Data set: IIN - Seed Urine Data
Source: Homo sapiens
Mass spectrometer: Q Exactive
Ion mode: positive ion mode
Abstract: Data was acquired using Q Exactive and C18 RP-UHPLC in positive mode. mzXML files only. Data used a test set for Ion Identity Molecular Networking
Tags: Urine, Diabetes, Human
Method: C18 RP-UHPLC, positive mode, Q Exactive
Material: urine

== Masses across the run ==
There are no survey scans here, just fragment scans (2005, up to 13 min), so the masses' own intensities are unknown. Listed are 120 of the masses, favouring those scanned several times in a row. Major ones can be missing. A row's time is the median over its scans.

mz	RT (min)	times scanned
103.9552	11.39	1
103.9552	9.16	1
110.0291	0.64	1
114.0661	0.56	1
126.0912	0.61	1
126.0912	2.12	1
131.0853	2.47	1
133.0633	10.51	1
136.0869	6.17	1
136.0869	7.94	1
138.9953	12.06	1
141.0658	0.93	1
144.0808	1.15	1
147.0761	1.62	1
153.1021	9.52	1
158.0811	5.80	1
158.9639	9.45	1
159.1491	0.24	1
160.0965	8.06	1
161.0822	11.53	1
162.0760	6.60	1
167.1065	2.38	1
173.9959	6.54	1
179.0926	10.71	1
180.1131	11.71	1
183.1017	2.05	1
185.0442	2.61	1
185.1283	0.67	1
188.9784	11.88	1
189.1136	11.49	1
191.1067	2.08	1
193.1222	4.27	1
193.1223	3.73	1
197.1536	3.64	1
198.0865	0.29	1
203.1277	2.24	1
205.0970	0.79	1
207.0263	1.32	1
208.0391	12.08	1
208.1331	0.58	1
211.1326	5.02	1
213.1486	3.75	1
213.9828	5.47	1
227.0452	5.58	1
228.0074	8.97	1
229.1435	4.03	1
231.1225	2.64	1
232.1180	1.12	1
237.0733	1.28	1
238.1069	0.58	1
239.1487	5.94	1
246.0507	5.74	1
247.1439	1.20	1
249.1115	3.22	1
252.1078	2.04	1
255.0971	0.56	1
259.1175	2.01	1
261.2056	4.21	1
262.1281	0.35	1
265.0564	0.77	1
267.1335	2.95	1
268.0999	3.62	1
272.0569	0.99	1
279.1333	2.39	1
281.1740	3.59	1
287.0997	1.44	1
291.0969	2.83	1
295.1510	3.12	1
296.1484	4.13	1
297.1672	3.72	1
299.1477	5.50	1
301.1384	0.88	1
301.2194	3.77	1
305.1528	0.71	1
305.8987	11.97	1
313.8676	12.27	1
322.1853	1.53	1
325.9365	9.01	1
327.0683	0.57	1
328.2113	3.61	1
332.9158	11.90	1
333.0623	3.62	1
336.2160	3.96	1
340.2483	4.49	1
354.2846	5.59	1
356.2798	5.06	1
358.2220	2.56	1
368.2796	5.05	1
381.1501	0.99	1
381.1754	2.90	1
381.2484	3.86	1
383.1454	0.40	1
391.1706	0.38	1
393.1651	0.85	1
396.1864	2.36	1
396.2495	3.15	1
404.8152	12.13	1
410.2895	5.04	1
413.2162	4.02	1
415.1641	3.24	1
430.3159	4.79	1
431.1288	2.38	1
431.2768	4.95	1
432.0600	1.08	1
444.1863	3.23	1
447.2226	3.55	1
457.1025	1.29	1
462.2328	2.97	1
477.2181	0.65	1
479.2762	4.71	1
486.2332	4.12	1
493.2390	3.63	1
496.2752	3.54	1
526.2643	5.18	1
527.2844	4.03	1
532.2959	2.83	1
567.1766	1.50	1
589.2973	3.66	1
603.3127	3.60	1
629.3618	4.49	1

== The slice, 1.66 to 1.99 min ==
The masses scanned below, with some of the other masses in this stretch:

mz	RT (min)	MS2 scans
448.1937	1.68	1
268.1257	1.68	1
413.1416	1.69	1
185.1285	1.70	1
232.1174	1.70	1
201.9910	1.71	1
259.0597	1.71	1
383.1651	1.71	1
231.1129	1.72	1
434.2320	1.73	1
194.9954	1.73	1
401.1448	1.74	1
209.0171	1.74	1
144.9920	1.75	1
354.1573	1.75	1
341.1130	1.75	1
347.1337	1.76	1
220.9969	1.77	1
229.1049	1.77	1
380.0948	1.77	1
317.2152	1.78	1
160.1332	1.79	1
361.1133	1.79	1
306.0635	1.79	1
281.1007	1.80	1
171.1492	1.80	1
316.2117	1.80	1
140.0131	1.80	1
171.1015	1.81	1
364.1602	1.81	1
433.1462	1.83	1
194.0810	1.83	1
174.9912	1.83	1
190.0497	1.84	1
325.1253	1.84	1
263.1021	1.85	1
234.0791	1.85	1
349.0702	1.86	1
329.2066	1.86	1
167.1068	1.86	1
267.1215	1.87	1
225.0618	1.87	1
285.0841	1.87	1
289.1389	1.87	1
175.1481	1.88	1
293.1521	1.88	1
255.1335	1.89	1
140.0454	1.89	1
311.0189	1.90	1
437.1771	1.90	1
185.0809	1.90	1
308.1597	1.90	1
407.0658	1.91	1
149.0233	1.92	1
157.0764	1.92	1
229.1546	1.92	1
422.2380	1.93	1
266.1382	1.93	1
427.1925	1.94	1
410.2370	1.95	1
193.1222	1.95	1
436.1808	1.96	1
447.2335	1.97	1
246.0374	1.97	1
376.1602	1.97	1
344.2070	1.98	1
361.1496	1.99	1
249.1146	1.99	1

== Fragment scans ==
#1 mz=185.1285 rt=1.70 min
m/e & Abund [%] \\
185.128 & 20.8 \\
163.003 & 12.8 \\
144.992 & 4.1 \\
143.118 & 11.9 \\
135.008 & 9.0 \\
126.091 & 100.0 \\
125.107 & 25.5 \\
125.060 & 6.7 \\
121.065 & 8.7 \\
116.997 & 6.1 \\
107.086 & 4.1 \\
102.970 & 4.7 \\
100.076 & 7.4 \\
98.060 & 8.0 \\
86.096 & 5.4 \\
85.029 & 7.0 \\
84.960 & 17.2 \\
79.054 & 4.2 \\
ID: Likely formula C9H16N2O2 ([M+H]+, ion C9H17N2O2+). Confidence 0.74.
Possible structures for C9H16N2O2 [M+H]+ (probability): N-[3-(2-oxopyrrolidin-1-yl)propyl]acetamide, CC(=O)NCCCN1CCCC1=O 0.46 | none of these 0.54
Annotated peaks: m/z 79.054 C6H7+ (loss of C3H10N2O2) | m/z 85.029 C4H5O2+ (loss of C5H12N2) | m/z 86.096 C5H12N+ (loss of C4H5NO2) | m/z 98.060 C5H8NO+ (loss of C4H9NO) | m/z 100.076 C5H10NO+ (loss of C4H7NO) | m/z 107.086 C8H11+ (loss of CH6N2O2) | m/z 121.065 C8H9O+ | m/z 125.060 C7H9O2+ (loss of C2H8N2) | m/z 125.107 C7H13N2+ (loss of C2H4O2) | m/z 126.091 C7H12NO+ (loss of C2H5NO) | m/z 143.118 C7H15N2O+ (loss of C2H2O) | m/z 185.128 precursor

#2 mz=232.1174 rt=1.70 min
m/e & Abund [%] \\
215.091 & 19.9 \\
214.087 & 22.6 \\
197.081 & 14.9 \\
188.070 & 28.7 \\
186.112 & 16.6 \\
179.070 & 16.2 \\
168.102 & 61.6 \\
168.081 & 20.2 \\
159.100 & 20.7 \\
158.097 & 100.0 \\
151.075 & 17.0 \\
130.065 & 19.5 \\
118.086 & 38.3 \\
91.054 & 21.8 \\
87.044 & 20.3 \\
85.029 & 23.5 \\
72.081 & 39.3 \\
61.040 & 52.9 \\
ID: Tentatively Suberyl glycine, O=C(O)CCCCCCC(=O)NCC(=O)O (C10H17NO5, [M+H]+). Confidence 0.68. Likely class: Carboxylic acids and derivatives.
Possible structures for C10H17NO5 [M+H]+ (probability): Suberyl glycine, O=C(O)CCCCCCC(=O)NCC(=O)O 0.68 | none of these 0.32
Annotated peaks: m/z 72.081 C4H10N+ (loss of C6H8O5) | m/z 85.029 C4H5O2+ (loss of C6H13NO3) | m/z 87.044 C4H7O2+ (loss of C6H11NO3) | m/z 91.054 C7H7+ | m/z 118.086 C5H12NO2+ (loss of C5H6O3) | m/z 130.065 C9H8N+ | m/z 151.075 C9H11O2+ | m/z 168.102 C9H14NO2+ (loss of CH2O2 + H2O) | m/z 179.070 C10H11O3+ (loss of 2 H2O + NH3) | m/z 186.112 C9H16NO3+ (loss of CH2O2) | m/z 197.081 C10H13O4+ (loss of H2O + NH3) | m/z 215.091 C10H15O5+ (loss of NH3)

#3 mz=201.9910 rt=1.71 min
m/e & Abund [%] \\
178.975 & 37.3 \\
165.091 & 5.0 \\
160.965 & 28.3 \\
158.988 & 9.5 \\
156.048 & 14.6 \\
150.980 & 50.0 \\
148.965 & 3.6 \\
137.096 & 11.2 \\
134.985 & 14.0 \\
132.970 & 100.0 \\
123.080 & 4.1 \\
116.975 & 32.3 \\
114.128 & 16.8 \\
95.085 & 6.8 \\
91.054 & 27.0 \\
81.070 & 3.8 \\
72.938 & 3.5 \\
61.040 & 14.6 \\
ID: Reads as inorganic or metal-containing ion. Confidence 0.80.

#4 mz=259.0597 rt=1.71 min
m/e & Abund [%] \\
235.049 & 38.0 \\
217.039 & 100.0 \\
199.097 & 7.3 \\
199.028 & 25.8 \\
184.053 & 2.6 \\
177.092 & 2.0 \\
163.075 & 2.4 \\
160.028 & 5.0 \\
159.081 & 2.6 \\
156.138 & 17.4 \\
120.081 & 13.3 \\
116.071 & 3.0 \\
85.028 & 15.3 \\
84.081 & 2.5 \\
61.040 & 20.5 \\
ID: Low-mass fragments fit 85.028 C4H5O2+.

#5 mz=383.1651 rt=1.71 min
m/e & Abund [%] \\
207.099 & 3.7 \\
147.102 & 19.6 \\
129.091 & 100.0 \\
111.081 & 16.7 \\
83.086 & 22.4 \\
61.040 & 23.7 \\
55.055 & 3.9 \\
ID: Low-mass fragments fit 147.102 C7H15O3+, 129.091 C7H13O2+, 111.081 C7H11O+, 83.086 C6H11+.

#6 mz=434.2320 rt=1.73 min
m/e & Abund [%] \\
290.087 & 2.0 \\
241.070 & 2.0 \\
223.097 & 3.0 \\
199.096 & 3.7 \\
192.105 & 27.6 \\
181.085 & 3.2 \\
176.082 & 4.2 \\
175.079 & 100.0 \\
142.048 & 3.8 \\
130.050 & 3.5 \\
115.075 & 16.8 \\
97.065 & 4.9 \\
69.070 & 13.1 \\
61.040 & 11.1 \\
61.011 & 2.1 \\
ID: Low-mass fragments fit 115.075 C6H11O2+, 69.070 C5H9+. Ranked ion formulas (unconfirmed): C19H36N3O6S+, score 0.19.

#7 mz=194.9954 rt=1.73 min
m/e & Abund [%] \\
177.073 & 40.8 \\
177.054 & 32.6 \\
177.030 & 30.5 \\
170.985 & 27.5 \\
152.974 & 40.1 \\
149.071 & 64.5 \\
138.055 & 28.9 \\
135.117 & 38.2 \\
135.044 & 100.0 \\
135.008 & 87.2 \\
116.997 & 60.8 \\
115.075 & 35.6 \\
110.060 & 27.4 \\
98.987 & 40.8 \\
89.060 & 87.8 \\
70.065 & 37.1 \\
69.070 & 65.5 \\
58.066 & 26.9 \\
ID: Reads as calcium adduct ion (CaC2H8N4O2Cl+). Confidence 0.67.

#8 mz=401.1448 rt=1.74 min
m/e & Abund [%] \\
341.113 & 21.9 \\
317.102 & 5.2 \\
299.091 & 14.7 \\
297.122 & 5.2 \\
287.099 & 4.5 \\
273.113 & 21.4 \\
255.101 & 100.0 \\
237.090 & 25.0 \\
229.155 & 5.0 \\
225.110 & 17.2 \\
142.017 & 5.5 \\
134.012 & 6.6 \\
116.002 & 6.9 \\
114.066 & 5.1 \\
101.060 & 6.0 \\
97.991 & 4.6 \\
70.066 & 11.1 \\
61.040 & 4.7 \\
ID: Low-mass fragments fit 114.066 C4H8N3O+, 101.060 C5H9O2+, 70.066 C4H8N+.

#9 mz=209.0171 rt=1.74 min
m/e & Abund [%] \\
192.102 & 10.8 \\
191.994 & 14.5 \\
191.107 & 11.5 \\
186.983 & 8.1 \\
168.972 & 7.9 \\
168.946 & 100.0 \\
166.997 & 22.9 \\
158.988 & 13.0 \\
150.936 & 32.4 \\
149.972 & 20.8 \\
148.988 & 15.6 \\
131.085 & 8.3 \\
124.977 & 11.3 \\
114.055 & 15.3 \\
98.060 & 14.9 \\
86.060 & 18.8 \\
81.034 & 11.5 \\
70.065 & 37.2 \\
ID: No confident match or formula.

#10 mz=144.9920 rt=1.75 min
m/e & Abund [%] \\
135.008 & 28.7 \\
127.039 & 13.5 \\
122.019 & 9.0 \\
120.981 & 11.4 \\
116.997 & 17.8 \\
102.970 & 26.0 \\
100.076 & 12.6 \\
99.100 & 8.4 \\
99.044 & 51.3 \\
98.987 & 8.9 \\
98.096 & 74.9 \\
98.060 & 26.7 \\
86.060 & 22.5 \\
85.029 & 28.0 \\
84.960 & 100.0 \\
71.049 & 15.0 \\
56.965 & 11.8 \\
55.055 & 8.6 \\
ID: Neutral losses: CO to 116.997.

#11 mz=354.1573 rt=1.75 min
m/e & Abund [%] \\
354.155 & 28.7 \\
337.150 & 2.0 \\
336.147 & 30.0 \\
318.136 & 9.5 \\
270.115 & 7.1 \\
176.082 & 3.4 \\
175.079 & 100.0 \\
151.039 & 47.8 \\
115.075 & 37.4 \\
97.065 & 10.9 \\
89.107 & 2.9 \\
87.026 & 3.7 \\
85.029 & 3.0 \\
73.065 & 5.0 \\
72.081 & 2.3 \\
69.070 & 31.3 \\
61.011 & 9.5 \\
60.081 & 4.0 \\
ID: Likely formula C14H27NO7S ([M+H]+, ion C14H28NO7S+). Confidence 0.73.
Annotated peaks: m/z 61.011 C2H5S+ | m/z 69.070 C5H9+ | m/z 73.065 C4H9O+ | m/z 97.065 C6H9O+ | m/z 115.075 C6H11O2+ | m/z 151.039 C8H7O3+ | m/z 175.079 C8H15O2S+ (loss of C6H13NO5) | m/z 270.115 C13H20NO3S+ | m/z 318.136 C14H24NO5S+ (loss of 2 H2O) | m/z 336.147 C14H26NO6S+ (loss of H2O) | m/z 354.155 precursor

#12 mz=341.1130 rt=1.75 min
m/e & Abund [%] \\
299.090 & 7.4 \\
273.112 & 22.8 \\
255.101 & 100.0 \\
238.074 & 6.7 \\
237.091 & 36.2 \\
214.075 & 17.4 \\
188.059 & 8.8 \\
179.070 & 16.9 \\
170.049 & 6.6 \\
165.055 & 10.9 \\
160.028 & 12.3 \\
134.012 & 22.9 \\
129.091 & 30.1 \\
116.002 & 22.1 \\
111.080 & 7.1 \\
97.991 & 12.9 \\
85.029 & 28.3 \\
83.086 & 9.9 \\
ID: Reads as metal adduct ion. Confidence 0.54.

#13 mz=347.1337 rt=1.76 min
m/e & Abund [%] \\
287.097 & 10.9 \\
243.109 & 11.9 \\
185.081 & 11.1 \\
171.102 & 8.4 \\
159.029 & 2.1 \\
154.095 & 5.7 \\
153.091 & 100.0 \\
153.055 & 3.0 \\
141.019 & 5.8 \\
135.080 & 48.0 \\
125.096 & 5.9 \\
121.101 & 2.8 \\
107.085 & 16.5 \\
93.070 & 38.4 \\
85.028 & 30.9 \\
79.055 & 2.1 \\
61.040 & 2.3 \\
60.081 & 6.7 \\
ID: Likely formula C15H22O9 ([M+H]+, ion C15H23O9+). Confidence 0.74.
Annotated peaks: m/z 85.028 C4H5O2+ | m/z 93.070 C7H9+ | m/z 107.085 C8H11+ | m/z 125.096 C8H13O+ | m/z 135.080 C9H11O+ | m/z 141.019 C6H5O4+ | m/z 153.091 C9H13O2+ (loss of C6H10O7) | m/z 171.102 C9H15O3+ (loss of C6H8O6) | m/z 185.081 C9H13O4+ (loss of C6H10O5)

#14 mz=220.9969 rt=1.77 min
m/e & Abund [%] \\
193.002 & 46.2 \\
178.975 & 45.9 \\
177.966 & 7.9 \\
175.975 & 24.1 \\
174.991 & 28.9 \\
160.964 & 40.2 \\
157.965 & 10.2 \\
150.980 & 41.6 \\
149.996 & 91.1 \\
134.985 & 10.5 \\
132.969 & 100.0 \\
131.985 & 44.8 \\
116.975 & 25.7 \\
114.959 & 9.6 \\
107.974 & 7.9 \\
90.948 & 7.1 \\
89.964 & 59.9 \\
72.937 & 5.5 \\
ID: Reads as inorganic or metal-containing ion. Confidence 0.80.

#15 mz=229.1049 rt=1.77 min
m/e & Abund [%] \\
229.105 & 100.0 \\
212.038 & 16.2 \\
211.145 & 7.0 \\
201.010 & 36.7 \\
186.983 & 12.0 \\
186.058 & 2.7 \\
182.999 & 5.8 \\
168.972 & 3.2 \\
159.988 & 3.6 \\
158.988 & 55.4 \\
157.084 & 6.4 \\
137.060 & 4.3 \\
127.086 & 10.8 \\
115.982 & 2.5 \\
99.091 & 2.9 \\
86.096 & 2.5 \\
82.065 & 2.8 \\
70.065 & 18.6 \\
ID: Low-mass fragments fit 127.086 C6H11N2O+, 99.091 C5H11N2+, 82.065 C5H8N+, 70.065 C4H8N+.

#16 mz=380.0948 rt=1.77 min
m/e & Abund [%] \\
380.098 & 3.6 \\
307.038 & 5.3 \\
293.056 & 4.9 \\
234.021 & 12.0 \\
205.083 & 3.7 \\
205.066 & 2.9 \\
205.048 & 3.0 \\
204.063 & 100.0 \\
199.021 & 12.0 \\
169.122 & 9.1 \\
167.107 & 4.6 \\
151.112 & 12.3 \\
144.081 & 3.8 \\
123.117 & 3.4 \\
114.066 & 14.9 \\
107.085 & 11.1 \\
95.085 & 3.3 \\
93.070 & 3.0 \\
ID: Best ion formula, uncertain: C15H19NNaO9+. Confidence 0.64.
Possible structures for C15H19NO9 [M+Na]+ (probability): COc1cc(NC(C)=O)ccc1OC1OC(C(=O)O)C(O)C(O)C1O 0.13 | 2-methoxyacetaminophen glucuronide, COc1cc(OC2OC(C(=O)O)C(O)C(O)C2O)ccc1NC(C)=O 0.05 | CC(=O)Nc1cc(O)c(C)cc1OC1OC(C(=O)O)C(O)C(O)C1O 0.05 | none of these 0.77
Annotated peaks: m/z 107.085 C8H11+ | m/z 151.112 C10H15O+ | m/z 167.107 C10H15O2+ | m/z 169.122 C10H17O2+ | m/z 199.021 C6H8NaO6+ (loss of C9H11NO3) | m/z 204.063 C9H11NNaO3+ (loss of C6H8O6) | m/z 234.021 C5H9NNaO8+ (loss of C10H10O) | m/z 380.098 precursor

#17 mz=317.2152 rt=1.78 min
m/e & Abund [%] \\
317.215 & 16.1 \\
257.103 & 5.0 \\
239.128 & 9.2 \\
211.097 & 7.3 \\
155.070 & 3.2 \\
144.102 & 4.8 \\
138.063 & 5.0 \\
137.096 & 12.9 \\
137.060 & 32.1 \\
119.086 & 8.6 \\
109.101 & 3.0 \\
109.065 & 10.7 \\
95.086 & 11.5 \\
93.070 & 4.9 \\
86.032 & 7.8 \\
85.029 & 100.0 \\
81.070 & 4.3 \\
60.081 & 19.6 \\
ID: A weak lead: CAR 9:1;O, C16H29NO5, [M+H]+. What was isolated is the M+1 isotope of that ion. Confidence 0.64.

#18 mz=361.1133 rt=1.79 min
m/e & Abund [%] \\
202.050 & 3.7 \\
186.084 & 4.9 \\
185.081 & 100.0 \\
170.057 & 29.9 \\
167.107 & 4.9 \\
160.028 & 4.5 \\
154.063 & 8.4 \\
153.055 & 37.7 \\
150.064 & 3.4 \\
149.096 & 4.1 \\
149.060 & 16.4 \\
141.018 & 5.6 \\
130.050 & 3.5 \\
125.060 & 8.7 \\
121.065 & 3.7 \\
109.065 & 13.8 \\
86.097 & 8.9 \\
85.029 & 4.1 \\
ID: Likely formula C15H20O10 ([M+H]+, ion C15H21O10+). Confidence 0.99. Likely class: Organooxygen compounds.
Annotated peaks: m/z 85.029 C4H5O2+ | m/z 109.065 C7H9O+ | m/z 125.060 C7H9O2+ | m/z 141.018 C6H5O4+ | m/z 149.060 C9H9O2+ | m/z 149.096 C10H13O+ | m/z 153.055 C8H9O3+ | m/z 167.107 C10H15O2+ (loss of C5H6O8) | m/z 170.057 C8H10O4+• | m/z 185.081 C9H13O4+ (loss of C6H8O6)

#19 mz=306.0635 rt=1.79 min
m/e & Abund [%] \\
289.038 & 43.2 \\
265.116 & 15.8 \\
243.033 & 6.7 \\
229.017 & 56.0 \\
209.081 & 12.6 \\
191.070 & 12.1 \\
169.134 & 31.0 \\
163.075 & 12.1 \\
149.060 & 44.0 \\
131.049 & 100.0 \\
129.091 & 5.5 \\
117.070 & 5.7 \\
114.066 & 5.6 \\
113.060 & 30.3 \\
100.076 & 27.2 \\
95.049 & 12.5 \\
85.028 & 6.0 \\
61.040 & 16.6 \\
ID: Neutral losses: NH3 to 289.038. Ranked ion formulas (unconfirmed): C14H13ClN3O3+, score 0.55; C11H16NO7S+, score 0.43. If right, neutral C14H12ClN3O3, [M+H]+. Under C14H13ClN3O3+: fragments: 289.038 C14H10ClN2O3+, 243.033 C13H8ClN2O+, 229.017 C12H6ClN2O+, 191.070 C11H11O3+, 163.075 C10H11O2+, 149.060 C9H9O2+, 131.049 C9H7O+, 117.070 C9H9+, 114.066 C4H8N3O+, 113.060 C6H9O2+, 95.049 C6H7O+, 85.028 C4H5O2+.

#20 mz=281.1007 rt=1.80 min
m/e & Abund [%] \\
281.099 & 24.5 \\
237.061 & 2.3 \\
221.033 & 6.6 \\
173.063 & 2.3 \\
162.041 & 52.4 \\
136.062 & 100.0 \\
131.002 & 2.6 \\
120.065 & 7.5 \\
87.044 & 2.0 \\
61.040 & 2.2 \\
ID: Low-mass fragments fit 162.041 C6H4N5O+, 136.062 C5H6N5+, 120.065 C4H10NO3+.

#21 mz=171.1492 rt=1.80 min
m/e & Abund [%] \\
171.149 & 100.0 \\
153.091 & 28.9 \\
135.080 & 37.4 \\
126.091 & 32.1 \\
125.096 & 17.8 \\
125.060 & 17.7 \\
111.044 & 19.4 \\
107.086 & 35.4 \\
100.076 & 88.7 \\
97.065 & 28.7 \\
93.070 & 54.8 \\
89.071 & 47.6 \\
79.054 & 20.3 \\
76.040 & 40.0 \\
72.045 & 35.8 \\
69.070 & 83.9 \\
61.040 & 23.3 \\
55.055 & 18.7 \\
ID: Likely formula C9H18N2O ([M+H]+, ion C9H19N2O+). Confidence 0.83.
Annotated peaks: m/z 55.055 C4H7+ (loss of C5H12N2O) | m/z 69.070 C5H9+ (loss of C4H10N2O) | m/z 72.045 C3H6NO+ (loss of C6H13N) | m/z 79.054 C6H7+ | m/z 89.071 C3H9N2O+ (loss of C6H10) | m/z 93.070 C7H9+ | m/z 97.065 C6H9O+ (loss of C3H10N2) | m/z 100.076 C5H10NO+ (loss of C4H9N) | m/z 107.086 C8H11+ | m/z 125.096 C8H13O+ (loss of CH6N2) | m/z 126.091 C7H12NO+ (loss of C2H7N) | m/z 171.149 precursor

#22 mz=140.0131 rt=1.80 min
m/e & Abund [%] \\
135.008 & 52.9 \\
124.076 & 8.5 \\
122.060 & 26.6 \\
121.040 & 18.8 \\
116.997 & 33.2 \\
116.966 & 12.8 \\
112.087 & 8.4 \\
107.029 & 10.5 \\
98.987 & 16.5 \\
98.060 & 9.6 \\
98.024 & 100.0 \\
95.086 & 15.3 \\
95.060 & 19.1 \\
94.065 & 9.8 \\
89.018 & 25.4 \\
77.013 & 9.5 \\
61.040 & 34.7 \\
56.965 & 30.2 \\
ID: Unassigned.

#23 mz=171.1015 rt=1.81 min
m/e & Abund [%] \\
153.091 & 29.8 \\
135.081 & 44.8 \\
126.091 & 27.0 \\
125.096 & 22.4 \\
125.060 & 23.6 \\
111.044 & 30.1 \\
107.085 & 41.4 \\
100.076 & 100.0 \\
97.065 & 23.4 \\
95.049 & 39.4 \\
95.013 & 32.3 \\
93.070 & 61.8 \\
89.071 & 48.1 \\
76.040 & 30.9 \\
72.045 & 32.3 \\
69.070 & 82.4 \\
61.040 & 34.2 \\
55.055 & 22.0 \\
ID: Likely formula C9H14O3 ([M+H]+, ion C9H15O3+). Confidence 0.95.
Annotated peaks: m/z 55.055 C4H7+ (loss of C5H8O3) | m/z 69.070 C5H9+ (loss of C4H6O3) | m/z 93.070 C7H9+ (loss of C2H6O3) | m/z 95.049 C6H7O+ (loss of C3H8O2) | m/z 97.065 C6H9O+ (loss of C3H6O2) | m/z 107.085 C8H11+ (loss of CH2O2 + H2O) | m/z 111.044 C6H7O2+ (loss of C3H8O) | m/z 125.060 C7H9O2+ (loss of C2H6O) | m/z 125.096 C8H13O+ (loss of CH2O2) | m/z 135.081 C9H11O+ (loss of 2 H2O) | m/z 153.091 C9H13O2+ (loss of H2O)

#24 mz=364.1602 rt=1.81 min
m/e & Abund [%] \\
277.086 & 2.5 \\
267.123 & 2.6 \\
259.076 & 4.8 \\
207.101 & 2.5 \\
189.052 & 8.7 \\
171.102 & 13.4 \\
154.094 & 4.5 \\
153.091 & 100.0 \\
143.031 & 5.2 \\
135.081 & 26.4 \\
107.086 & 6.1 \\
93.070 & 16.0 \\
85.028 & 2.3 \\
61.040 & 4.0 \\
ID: Appears at about the same time as scan 13, and the two masses fit one molecule, C15H22O9, as [M+H]+ there and [M+NH4]+ here. The ion is then C15H26NO9+.
Annotated peaks: m/z 93.070 C7H9+ | m/z 107.086 C8H11+ | m/z 135.081 C9H11O+ | m/z 153.091 C9H13O2+ | m/z 171.102 C9H15O3+ (loss of C6H11NO6)

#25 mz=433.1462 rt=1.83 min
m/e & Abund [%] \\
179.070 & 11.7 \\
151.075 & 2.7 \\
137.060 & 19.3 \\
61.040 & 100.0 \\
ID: Not annotated.

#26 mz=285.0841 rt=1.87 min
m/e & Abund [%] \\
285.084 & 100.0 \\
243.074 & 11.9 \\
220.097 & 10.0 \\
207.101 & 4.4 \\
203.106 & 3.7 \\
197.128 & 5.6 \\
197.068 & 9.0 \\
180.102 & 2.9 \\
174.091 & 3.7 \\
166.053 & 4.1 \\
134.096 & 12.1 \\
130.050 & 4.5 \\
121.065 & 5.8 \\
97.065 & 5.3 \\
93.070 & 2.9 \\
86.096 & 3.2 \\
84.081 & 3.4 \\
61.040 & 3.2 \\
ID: Likely formula C13H14N2O4 ([M+Na]+, ion C13H14N2NaO4+). Confidence 0.92. Likely class: Indoles and derivatives. Another ion of the same compound would help confirm this.
Annotated peaks: m/z 84.081 C5H10N+ | m/z 93.070 C7H9+ (loss of C6H5N2NaO4) | m/z 97.065 C6H9O+ (loss of C7H5N2NaO3) | m/z 121.065 C8H9O+ (loss of C5H5N2NaO3) | m/z 130.050 C5H8NO3+ (loss of C8H6NNaO) | m/z 134.096 C9H12N+ (loss of C4H2NNaO4) | m/z 166.053 C11H6N2+• | m/z 174.091 C11H12NO+ (loss of C2H2NNaO3) | m/z 180.102 C10H14NO2+ (loss of C3NNaO2) | m/z 197.068 C10H10N2NaO+ (loss of C3H4O3) | m/z 220.097 C12H14NO3+ (loss of CNNaO) | m/z 243.074 C11H12N2NaO3+ (loss of C2H2O) | m/z 285.084 precursor

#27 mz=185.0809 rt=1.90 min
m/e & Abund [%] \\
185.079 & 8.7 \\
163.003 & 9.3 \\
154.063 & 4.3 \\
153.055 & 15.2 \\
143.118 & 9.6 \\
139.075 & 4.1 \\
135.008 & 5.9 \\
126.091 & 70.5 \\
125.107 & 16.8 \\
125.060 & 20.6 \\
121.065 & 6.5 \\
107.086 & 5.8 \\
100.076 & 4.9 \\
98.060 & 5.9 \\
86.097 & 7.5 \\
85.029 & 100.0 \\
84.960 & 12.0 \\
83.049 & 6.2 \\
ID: The ion is C9H13O4+. Confidence 0.99.
Annotated peaks: m/z 83.049 C5H7O+ (loss of C4H6O3) | m/z 85.029 C4H5O2+ (loss of C5H8O2) | m/z 107.086 C8H11+ (loss of CH2O4) | m/z 121.065 C8H9O+ (loss of CH2O2 + H2O) | m/z 125.060 C7H9O2+ (loss of C2H4O2) | m/z 139.075 C8H11O2+ (loss of CH2O2) | m/z 153.055 C8H9O3+ (loss of CH4O) | m/z 185.079 precursor

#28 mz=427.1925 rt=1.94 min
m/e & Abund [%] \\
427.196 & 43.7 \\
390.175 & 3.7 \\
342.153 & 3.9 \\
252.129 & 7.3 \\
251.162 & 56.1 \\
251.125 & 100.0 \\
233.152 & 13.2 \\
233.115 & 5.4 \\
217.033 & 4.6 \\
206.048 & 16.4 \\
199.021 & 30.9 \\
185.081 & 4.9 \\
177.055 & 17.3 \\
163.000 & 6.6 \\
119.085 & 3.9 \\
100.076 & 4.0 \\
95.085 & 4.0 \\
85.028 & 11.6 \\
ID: Likely formula C19H32O9 ([M+Na]+, ion C19H32NaO9+). Confidence 0.96.
Annotated peaks: m/z 85.028 C4H5O2+ | m/z 163.000 C6H4NaO4+ | m/z 177.055 C10H9O3+ | m/z 185.081 C9H13O4+ | m/z 199.021 C6H8NaO6+ | m/z 217.033 C6H10NaO7+ | m/z 233.115 C12H18NaO3+ (loss of C7H14O6) | m/z 233.152 C13H22NaO2+ (loss of C6H10O7) | m/z 251.125 C12H20NaO4+ (loss of C7H12O5) | m/z 251.162 C13H24NaO3+ (loss of C6H8O6) | m/z 427.196 precursor

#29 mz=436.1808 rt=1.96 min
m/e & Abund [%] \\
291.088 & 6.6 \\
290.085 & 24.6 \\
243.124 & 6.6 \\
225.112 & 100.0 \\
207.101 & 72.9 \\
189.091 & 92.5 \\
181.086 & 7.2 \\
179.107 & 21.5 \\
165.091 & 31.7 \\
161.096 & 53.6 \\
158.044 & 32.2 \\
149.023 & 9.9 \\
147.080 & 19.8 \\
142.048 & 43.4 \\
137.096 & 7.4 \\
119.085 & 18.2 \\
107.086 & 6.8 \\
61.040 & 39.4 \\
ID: The ion is C18H30NO11+. Confidence 1.00.
Annotated peaks: m/z 107.086 C8H11+ | m/z 119.085 C9H11+ | m/z 137.096 C9H13O+ | m/z 147.080 C10H11O+ | m/z 149.023 C8H5O3+ | m/z 158.044 C6H8NO4+ | m/z 161.096 C11H13O+ | m/z 165.091 C10H13O2+ | m/z 179.107 C11H15O2+ | m/z 181.086 C10H13O3+ | m/z 189.091 C12H13O2+ | m/z 207.101 C12H15O3+ | m/z 225.112 C12H17O4+ | m/z 243.124 C12H19O5+ (loss of C6H11NO6)

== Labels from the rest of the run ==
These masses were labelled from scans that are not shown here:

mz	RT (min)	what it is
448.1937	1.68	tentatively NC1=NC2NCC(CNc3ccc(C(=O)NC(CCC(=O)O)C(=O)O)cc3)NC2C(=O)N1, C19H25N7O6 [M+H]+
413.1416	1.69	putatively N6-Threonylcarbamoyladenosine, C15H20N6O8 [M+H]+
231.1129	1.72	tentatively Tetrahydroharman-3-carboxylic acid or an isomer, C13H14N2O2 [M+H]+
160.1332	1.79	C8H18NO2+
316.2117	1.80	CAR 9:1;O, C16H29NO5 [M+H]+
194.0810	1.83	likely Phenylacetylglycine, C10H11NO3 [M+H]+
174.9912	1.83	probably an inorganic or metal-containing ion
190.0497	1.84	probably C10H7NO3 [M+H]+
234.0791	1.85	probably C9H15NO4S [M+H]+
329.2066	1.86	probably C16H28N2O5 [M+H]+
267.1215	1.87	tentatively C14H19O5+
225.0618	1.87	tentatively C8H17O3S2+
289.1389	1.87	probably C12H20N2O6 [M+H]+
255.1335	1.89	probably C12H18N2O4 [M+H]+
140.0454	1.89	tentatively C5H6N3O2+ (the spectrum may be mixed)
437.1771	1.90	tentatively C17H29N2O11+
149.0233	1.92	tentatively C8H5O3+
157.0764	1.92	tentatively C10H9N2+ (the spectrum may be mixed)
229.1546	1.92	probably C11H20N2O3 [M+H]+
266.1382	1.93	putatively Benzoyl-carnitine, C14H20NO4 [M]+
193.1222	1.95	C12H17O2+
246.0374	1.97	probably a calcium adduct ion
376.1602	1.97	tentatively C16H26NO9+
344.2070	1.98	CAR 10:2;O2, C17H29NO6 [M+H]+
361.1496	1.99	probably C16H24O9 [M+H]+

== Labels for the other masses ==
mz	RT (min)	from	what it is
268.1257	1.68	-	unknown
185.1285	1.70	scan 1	probably C9H16N2O2 [M+H]+
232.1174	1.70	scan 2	tentatively Suberyl glycine, C10H17NO5 [M+H]+
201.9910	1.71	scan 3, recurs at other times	probably an inorganic or metal-containing ion (perhaps background, or a peak's tail)
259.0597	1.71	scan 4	unknown
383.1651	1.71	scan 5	unknown
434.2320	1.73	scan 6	unknown
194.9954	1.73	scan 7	probably a calcium adduct ion
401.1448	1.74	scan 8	unknown
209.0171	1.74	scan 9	unknown
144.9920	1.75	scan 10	unknown
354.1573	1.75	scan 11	probably C14H27NO7S [M+H]+
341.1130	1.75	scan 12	probably a metal adduct ion
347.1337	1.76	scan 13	probably C15H22O9 [M+H]+
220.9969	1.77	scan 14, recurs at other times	probably an inorganic or metal-containing ion (perhaps background, or a peak's tail)
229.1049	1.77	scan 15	unknown
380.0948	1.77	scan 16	tentatively C15H19NNaO9+
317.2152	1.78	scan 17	perhaps an isotope peak of C16H30NO5+
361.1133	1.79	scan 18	probably C15H20O10 [M+H]+
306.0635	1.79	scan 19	unknown
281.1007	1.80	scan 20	unknown
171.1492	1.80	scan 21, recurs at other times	probably C9H18N2O [M+H]+ (perhaps background, or a peak's tail)
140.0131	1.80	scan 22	unknown
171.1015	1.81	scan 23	probably C9H14O3 [M+H]+
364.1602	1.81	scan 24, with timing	probably [M+NH4]+ of the molecule that gives 347.1337 (C15H22O9)
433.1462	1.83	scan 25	unknown
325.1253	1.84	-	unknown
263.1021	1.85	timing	probably [M+H]+ of the molecule that gives 285.0841 (C13H14N2O4)
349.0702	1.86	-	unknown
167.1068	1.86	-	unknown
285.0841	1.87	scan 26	probably C13H14N2O4 [M+Na]+
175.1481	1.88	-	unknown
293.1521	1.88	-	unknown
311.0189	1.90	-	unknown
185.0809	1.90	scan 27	C9H13O4+
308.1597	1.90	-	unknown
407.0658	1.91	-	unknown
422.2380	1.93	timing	probably [M+NH4]+ of the molecule that gives 427.1925 (C19H32O9)
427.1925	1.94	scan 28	probably C19H32O9 [M+Na]+
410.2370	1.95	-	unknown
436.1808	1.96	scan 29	C18H30NO11+
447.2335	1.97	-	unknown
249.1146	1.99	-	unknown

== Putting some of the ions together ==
- At 1.76 min, 2 masses probably come from one molecule, C15H22O9: 347.1337 [M+H]+ and 364.1602 [M+NH4]+.
- At 1.87 min, 2 masses probably come from one molecule, C13H14N2O4: 285.0841 [M+Na]+ and 263.1021 [M+H]+.
- At 1.94 min, 2 masses probably come from one molecule, C19H32O9: 427.1925 [M+Na]+ and 422.2380 [M+NH4]+.